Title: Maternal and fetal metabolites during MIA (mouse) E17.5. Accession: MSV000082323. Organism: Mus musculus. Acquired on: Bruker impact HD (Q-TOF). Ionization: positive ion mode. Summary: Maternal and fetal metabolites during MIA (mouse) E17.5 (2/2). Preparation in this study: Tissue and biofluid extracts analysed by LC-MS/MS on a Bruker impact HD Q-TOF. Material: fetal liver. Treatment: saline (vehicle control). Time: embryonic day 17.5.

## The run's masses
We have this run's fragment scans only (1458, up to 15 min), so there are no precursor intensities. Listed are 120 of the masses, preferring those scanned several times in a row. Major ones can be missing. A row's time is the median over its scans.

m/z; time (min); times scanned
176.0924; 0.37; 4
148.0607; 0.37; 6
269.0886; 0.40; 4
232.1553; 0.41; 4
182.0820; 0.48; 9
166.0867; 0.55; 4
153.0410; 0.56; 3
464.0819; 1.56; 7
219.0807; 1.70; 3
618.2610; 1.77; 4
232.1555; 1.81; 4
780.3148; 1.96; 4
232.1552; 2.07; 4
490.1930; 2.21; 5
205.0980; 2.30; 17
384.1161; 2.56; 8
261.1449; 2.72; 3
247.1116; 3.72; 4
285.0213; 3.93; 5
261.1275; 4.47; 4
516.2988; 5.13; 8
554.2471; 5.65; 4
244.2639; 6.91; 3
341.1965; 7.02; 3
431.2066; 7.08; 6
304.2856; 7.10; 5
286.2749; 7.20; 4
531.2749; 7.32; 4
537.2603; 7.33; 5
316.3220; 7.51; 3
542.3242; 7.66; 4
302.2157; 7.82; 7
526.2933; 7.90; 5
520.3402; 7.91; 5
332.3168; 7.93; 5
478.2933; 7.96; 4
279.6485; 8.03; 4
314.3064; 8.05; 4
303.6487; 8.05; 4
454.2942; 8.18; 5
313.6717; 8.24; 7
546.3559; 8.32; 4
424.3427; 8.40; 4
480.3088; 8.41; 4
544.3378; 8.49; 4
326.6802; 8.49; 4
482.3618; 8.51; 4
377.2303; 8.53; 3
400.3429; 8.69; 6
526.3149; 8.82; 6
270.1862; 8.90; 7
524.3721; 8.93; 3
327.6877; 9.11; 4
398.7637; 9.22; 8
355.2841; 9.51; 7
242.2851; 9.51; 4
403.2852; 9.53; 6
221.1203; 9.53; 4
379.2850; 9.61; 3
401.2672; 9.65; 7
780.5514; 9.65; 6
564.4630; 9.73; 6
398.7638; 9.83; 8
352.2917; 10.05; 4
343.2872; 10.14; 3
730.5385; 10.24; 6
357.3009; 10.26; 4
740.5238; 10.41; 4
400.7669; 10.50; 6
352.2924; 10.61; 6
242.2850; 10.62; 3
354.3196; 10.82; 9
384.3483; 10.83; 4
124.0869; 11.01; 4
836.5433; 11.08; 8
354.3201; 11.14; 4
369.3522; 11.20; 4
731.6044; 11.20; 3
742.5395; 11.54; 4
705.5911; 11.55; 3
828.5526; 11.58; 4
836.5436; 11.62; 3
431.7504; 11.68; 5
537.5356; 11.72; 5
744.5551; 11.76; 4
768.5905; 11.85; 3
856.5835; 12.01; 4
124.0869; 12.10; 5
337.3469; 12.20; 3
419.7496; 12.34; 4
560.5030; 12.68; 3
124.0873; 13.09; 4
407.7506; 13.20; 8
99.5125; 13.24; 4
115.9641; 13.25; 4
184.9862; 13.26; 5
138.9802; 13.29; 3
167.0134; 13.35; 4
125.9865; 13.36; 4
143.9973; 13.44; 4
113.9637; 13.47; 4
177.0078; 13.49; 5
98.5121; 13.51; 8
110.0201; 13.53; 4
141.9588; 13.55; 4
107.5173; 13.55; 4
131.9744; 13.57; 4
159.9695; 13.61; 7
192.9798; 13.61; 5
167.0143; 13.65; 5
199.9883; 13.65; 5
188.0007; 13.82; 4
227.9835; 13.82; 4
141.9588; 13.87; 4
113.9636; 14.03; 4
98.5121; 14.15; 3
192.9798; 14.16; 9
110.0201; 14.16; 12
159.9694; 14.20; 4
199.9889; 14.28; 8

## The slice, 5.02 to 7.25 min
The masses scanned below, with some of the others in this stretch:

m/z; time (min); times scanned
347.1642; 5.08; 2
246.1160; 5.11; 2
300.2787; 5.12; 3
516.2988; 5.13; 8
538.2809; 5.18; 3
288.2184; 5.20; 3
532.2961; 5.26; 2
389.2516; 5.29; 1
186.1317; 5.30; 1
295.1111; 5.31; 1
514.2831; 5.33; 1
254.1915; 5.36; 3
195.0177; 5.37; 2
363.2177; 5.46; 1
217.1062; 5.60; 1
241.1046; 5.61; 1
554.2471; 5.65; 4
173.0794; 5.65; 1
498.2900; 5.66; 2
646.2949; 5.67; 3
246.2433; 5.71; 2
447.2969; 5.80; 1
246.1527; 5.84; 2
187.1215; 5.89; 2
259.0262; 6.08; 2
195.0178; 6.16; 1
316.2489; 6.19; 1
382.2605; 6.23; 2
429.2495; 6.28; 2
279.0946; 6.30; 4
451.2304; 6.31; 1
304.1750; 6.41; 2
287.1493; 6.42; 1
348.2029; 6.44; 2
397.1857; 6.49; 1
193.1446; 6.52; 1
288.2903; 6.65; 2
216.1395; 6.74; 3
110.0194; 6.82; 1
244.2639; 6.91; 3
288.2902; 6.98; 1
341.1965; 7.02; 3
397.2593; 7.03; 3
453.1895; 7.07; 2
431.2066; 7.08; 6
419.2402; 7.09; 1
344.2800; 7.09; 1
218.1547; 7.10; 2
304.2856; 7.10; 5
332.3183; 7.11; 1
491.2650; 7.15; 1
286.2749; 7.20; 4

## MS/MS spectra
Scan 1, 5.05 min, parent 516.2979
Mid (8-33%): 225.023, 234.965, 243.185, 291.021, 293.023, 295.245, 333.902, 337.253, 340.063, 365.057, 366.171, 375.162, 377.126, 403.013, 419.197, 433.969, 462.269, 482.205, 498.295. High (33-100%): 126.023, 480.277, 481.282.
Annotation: Best ion formula, uncertain: C26H46NO7S+. Class: Steroids and steroid derivatives.
Peak assignments:
- m/z 126.023 C2H8NO3S+
- m/z 225.023 C10H9O4S+
- m/z 295.245 C19H35S+
- m/z 337.253 C24H33O+
- m/z 419.197 C19H33NO7S+•
- m/z 462.269 C26H40NO4S+ loss of 3 H2O
- m/z 480.277 C26H42NO5S+ loss of 2 H2O
Chance of each structure for C26H45NO7S [M+H]+:
- taurohyocholic acid, CC(CCC(=O)NCCS(=O)(=O)O)C1CCC2C3C(O)C(O)C4CC(O)CCC4(C)C3CCC12C (0.14)
- CC(CCC(=O)NCCS(=O)(=O)O)C1CCC2C3(O)CCC4CC(O)CCC4(C)C3CC(O)C12C (0.04)
- none of these (0.82)

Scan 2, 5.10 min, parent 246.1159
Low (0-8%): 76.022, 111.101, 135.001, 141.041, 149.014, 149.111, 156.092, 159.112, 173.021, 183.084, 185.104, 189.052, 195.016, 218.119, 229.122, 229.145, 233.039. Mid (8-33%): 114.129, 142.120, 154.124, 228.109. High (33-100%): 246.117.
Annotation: Ion formula C11H20NO3S+; adduct and structure open. A better scan would help confirm this.

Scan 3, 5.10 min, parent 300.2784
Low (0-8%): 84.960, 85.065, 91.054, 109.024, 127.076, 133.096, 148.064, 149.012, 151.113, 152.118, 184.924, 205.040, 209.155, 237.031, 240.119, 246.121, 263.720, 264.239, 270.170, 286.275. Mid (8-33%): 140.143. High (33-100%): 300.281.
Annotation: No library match. No formula scored well.

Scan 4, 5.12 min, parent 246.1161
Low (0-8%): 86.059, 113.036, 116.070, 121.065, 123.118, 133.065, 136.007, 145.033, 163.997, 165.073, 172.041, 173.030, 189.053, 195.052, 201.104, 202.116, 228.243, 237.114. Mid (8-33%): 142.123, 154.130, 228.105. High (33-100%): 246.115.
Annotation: Ion formula C11H20NO3S+; adduct and structure open. A better scan would help confirm this.

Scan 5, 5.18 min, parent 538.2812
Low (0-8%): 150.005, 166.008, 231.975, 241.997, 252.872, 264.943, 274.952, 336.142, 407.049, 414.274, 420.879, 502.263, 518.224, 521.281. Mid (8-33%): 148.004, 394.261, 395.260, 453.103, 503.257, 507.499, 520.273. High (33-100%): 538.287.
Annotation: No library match. No formula scored well. Losses from the precursor: H2O to 520.273, 2 H2O to 502.263.

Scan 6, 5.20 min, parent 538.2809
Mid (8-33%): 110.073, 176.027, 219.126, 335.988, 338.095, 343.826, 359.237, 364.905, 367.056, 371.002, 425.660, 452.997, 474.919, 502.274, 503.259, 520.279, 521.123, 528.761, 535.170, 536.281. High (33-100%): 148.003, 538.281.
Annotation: Best ion formula, uncertain: C26H45NNaO7S+.

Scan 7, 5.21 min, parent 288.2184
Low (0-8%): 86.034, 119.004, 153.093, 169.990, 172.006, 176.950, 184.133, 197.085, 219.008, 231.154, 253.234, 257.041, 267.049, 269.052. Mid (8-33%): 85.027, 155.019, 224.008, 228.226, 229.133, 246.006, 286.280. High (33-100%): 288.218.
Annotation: Ion formula C15H30NO4+; adduct and structure open. A better scan would help confirm this.

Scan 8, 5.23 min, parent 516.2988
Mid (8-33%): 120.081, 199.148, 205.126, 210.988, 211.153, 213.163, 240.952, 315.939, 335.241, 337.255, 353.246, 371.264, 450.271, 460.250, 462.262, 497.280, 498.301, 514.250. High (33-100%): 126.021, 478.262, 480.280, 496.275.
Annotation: Ion formula C26H46NO7S+; adduct and structure open.
Peak assignments:
- m/z 120.081 C8H10N+
- m/z 126.021 C2H8NO3S+
- m/z 199.148 C15H19+
- m/z 205.126 C10H21O2S+
- m/z 211.153 C13H23S+
- m/z 213.163 C16H21+
- m/z 335.241 C21H35OS+
- m/z 353.246 C24H33O2+
- m/z 371.264 C21H39O3S+
- m/z 450.271 C25H40NO4S+
- m/z 480.280 C26H42NO5S+ loss of 2 H2O

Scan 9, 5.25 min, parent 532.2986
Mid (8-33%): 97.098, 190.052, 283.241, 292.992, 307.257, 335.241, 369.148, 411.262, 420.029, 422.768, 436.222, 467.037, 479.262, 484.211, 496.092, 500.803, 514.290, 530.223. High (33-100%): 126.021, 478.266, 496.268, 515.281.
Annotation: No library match. No formula scored well. Losses from the precursor: H2O to 514.290, 3 H2O to 478.266.

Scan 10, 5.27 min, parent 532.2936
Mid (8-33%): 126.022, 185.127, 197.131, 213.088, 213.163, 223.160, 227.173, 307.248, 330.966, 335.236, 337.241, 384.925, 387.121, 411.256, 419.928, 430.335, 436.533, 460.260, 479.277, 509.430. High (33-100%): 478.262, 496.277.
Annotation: Best ion formula, uncertain: C26H46NO8S+.

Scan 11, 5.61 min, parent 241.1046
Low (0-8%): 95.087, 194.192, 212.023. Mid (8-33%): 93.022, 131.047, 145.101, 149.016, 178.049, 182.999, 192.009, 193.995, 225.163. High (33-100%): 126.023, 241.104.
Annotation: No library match. No formula scored well. Small ions: 95.087 C7H11+.

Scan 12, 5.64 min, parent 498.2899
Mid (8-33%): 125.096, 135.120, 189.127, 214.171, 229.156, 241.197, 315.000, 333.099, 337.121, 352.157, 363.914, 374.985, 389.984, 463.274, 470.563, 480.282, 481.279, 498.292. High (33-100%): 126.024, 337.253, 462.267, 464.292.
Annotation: Ion formula C26H44NO6S+; adduct and structure open.
Peak assignments:
- m/z 125.096 C8H13O+
- m/z 189.127 C13H17O+
- m/z 241.197 C18H25+
- m/z 337.253 C24H33O+
- m/z 352.157 C18H26NO4S+
- m/z 462.267 C26H40NO4S+ loss of 2 H2O
- m/z 463.274 C26H41NO4S+•
- m/z 480.282 C26H42NO5S+ loss of H2O
- m/z 498.292 C26H44NO6S+ (precursor)

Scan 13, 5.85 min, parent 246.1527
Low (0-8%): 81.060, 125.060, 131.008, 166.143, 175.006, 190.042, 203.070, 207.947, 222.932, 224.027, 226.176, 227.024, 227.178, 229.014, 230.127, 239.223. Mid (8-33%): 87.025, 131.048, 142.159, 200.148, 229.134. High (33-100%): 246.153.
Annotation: Best ion formula, uncertain: C12H24NO2S+. A better scan would help confirm this.

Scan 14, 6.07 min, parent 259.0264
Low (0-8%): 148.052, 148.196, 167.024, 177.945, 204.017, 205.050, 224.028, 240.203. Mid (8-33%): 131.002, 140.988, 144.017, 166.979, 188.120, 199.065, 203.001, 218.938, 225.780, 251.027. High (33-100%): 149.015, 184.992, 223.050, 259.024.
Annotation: Likely metal adduct ion.

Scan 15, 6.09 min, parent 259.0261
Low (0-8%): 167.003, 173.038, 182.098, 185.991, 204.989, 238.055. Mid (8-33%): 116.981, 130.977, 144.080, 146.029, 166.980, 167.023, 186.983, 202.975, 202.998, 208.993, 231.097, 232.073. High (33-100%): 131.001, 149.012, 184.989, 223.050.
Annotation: Likely metal adduct ion.

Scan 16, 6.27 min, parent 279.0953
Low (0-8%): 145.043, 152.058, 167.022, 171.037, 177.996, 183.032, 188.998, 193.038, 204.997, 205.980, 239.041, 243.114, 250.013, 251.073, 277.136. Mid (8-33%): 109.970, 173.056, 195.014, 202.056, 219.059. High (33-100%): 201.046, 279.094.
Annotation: Tentatively Triphenylphosphine oxide, O=P(c1ccccc1)(c1ccccc1)c1ccccc1 (C18H15OP, [M+H]+). Class: Benzene and substituted derivatives.
Peak assignments:
- m/z 201.046 C12H10OP+ loss of C6H6
- m/z 202.056 C12H11OP+•
- m/z 279.094 C18H16OP+ (precursor)
Chance of each structure for C18H15OP [M+H]+:
- Triphenylphosphine oxide, O=P(c1ccccc1)(c1ccccc1)c1ccccc1 (0.66)
- none of these (0.34)

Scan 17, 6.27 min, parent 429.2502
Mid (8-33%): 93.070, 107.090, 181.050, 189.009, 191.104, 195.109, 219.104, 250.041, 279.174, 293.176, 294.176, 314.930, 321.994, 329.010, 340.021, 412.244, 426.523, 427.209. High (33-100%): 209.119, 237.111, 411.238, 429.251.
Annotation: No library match. No formula scored well. Losses from the precursor: H2O to 411.238. Small ions: 93.070 C7H9+.

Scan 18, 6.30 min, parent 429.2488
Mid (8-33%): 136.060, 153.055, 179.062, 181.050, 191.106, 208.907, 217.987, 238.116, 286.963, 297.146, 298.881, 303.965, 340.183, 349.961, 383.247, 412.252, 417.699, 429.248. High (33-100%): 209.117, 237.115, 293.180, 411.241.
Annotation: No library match. Candidate ion formulas, none certain: C23H33N4O4+, score 0.29.

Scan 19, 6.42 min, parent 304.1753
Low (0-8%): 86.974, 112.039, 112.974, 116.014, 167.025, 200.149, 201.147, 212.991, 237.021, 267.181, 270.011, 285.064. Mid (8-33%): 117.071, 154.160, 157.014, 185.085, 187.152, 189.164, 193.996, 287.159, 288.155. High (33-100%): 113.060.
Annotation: Tentatively C=C(C)C(=O)OCCOCCOCCOC(=O)C(=C)C (C14H22O6, [M+NH4]+). A better scan would help confirm this.
Peak assignments:
- m/z 113.060 C6H9O2+
- m/z 117.071 C9H9+
- m/z 154.160 C10H20N+
- m/z 157.014 C6H5O5+
- m/z 185.085 C12H11NO+•
Chance of each structure for C14H22O6 [M+NH4]+:
- C=C(C)C(=O)OCCOCCOCCOC(=O)C(=C)C (0.58)
- none of these (0.42)

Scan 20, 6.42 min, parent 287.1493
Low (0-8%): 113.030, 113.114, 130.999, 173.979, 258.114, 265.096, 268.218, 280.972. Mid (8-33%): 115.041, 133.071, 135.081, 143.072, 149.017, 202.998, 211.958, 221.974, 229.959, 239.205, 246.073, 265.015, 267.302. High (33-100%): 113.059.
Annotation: Appears at about the same time as scan 19, and the two masses fit one molecule, C14H22O6, as [M+NH4]+ there and [M+H]+ here. So this ion is probably C14H23O6+.
Peak assignments:
- m/z 113.059 C6H9O2+
- m/z 130.999 C4H3O5+
- m/z 135.081 C9H11O+

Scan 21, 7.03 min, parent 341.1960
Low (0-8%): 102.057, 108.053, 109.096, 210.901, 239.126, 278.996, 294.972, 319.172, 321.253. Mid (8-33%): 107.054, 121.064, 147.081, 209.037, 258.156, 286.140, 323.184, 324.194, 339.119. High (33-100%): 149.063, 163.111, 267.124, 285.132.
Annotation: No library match. No formula scored well. Losses from the precursor: H2O to 323.184, C4H8 to 285.132.

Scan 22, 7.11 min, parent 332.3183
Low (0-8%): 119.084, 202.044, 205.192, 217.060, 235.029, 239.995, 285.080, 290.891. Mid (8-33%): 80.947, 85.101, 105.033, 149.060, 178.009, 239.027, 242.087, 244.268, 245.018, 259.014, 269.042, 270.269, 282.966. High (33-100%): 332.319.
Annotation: Best ion formula, uncertain: C19H42NO3+. A better scan would help confirm this.

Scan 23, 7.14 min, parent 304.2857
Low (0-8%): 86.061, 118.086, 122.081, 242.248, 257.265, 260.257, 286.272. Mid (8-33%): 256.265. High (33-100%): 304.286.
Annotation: Tentatively N,N-bis(2-hydroxyethyl)tridecan-1-amine oxide, CCCCCCCCCCCCC[N+]([O-])(CCO)CCO or a related isomer (C17H37NO3, [M+H]+). Class: Organonitrogen compounds.
Peak assignments:
- m/z 118.086 C5H12NO2+
- m/z 122.081 C4H12NO3+
- m/z 242.248 C15H32NO+ loss of C2H6O2
- m/z 256.265 C16H34NO+ loss of CH4O2
- m/z 304.286 C17H38NO3+ (precursor)
Chance of each structure for C17H37NO3 [M+H]+:
- N,N-bis(2-hydroxyethyl)tridecan-1-amine oxide, CCCCCCCCCCCCC[N+]([O-])(CCO)CCO (0.40)
- none of these (0.60)

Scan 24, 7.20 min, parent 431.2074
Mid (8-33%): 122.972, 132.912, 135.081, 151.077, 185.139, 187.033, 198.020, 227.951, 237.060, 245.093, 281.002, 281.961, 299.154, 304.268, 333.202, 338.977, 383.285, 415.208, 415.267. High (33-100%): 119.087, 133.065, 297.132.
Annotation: Best ion formula, uncertain: C24H31O7+.
Peak assignments:
- m/z 133.065 C9H9O+
- m/z 135.081 C9H11O+
- m/z 297.132 C15H21O6+

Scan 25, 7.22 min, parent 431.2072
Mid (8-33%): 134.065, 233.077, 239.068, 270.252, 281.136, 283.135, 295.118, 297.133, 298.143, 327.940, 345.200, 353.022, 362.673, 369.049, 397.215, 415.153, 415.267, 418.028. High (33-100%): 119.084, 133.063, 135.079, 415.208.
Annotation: Best ion formula, uncertain: C24H31O7+. A better scan would help confirm this.

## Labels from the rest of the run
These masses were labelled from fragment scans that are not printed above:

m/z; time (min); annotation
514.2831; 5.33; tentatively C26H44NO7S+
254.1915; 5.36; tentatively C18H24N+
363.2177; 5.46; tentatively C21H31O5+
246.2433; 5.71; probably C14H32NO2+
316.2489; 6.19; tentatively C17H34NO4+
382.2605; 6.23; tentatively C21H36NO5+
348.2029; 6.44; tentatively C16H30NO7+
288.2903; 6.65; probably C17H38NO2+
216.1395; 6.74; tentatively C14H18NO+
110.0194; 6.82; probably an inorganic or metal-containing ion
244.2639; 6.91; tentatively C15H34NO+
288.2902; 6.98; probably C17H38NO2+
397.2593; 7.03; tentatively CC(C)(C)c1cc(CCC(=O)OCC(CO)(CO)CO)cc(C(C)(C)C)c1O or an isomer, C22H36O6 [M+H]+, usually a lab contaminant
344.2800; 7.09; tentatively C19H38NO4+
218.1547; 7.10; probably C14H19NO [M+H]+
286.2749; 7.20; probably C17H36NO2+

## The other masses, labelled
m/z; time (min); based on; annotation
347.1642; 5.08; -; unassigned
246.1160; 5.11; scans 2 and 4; probably C11H20NO3S+
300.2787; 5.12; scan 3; unassigned
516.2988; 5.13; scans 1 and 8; tentatively C26H46NO7S+
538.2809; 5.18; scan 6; tentatively C26H45NNaO7S+
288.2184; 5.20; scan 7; probably C15H30NO4+
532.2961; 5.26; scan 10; tentatively C26H46NO8S+
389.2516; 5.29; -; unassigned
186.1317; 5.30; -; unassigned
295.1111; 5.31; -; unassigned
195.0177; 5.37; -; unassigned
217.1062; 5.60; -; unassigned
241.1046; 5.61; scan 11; unassigned
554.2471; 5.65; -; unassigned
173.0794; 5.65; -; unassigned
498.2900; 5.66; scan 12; C26H44NO6S+
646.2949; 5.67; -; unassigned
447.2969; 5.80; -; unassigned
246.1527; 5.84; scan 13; tentatively C12H24NO2S+
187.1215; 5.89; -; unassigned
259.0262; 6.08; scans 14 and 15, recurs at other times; probably a metal adduct ion (perhaps background, or a peak's tail)
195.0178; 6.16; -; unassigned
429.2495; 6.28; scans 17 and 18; unassigned
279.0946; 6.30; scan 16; tentatively Triphenylphosphine oxide, C18H15OP [M+H]+, usually a lab contaminant
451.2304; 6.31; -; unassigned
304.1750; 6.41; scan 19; tentatively C=C(C)C(=O)OCCOCCOCCOC(=O)C(=C)C, C14H22O6 [M+NH4]+, usually a lab contaminant
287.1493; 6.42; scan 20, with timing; probably [M+H]+ of the molecule that gives 304.1750 (tentatively C=C(C)C(=O)OCCOCCOCCOC(=O)C(=C)C), usually a lab contaminant
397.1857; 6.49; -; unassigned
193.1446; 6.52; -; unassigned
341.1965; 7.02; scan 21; unassigned
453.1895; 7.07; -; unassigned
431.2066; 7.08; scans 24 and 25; tentatively C24H31O7+
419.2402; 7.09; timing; probably [M+Na]+ of the molecule that gives 397.2593 (C22H36O6), usually a lab contaminant
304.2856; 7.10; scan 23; tentatively N,N-bis(2-hydroxyethyl)tridecan-1-amine oxide or an isomer, C17H37NO3 [M+H]+, usually a lab contaminant
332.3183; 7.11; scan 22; tentatively C19H42NO3+
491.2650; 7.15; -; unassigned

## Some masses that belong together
- At 6.41 min, 2 masses probably come from one molecule, tentatively C=C(C)C(=O)OCCOCCOCCOC(=O)C(=C)C (C14H22O6), usually a lab contaminant: 304.1750 [M+NH4]+ and 287.1493 [M+H]+.
- At 7.03 min, 2 masses probably come from one molecule, tentatively CC(C)(C)c1cc(CCC(=O)OCC(CO)(CO)CO)cc(C(C)(C)C)c1O or an isomer (C22H36O6), usually a lab contaminant: 397.2593 [M+H]+ and 419.2402 [M+Na]+.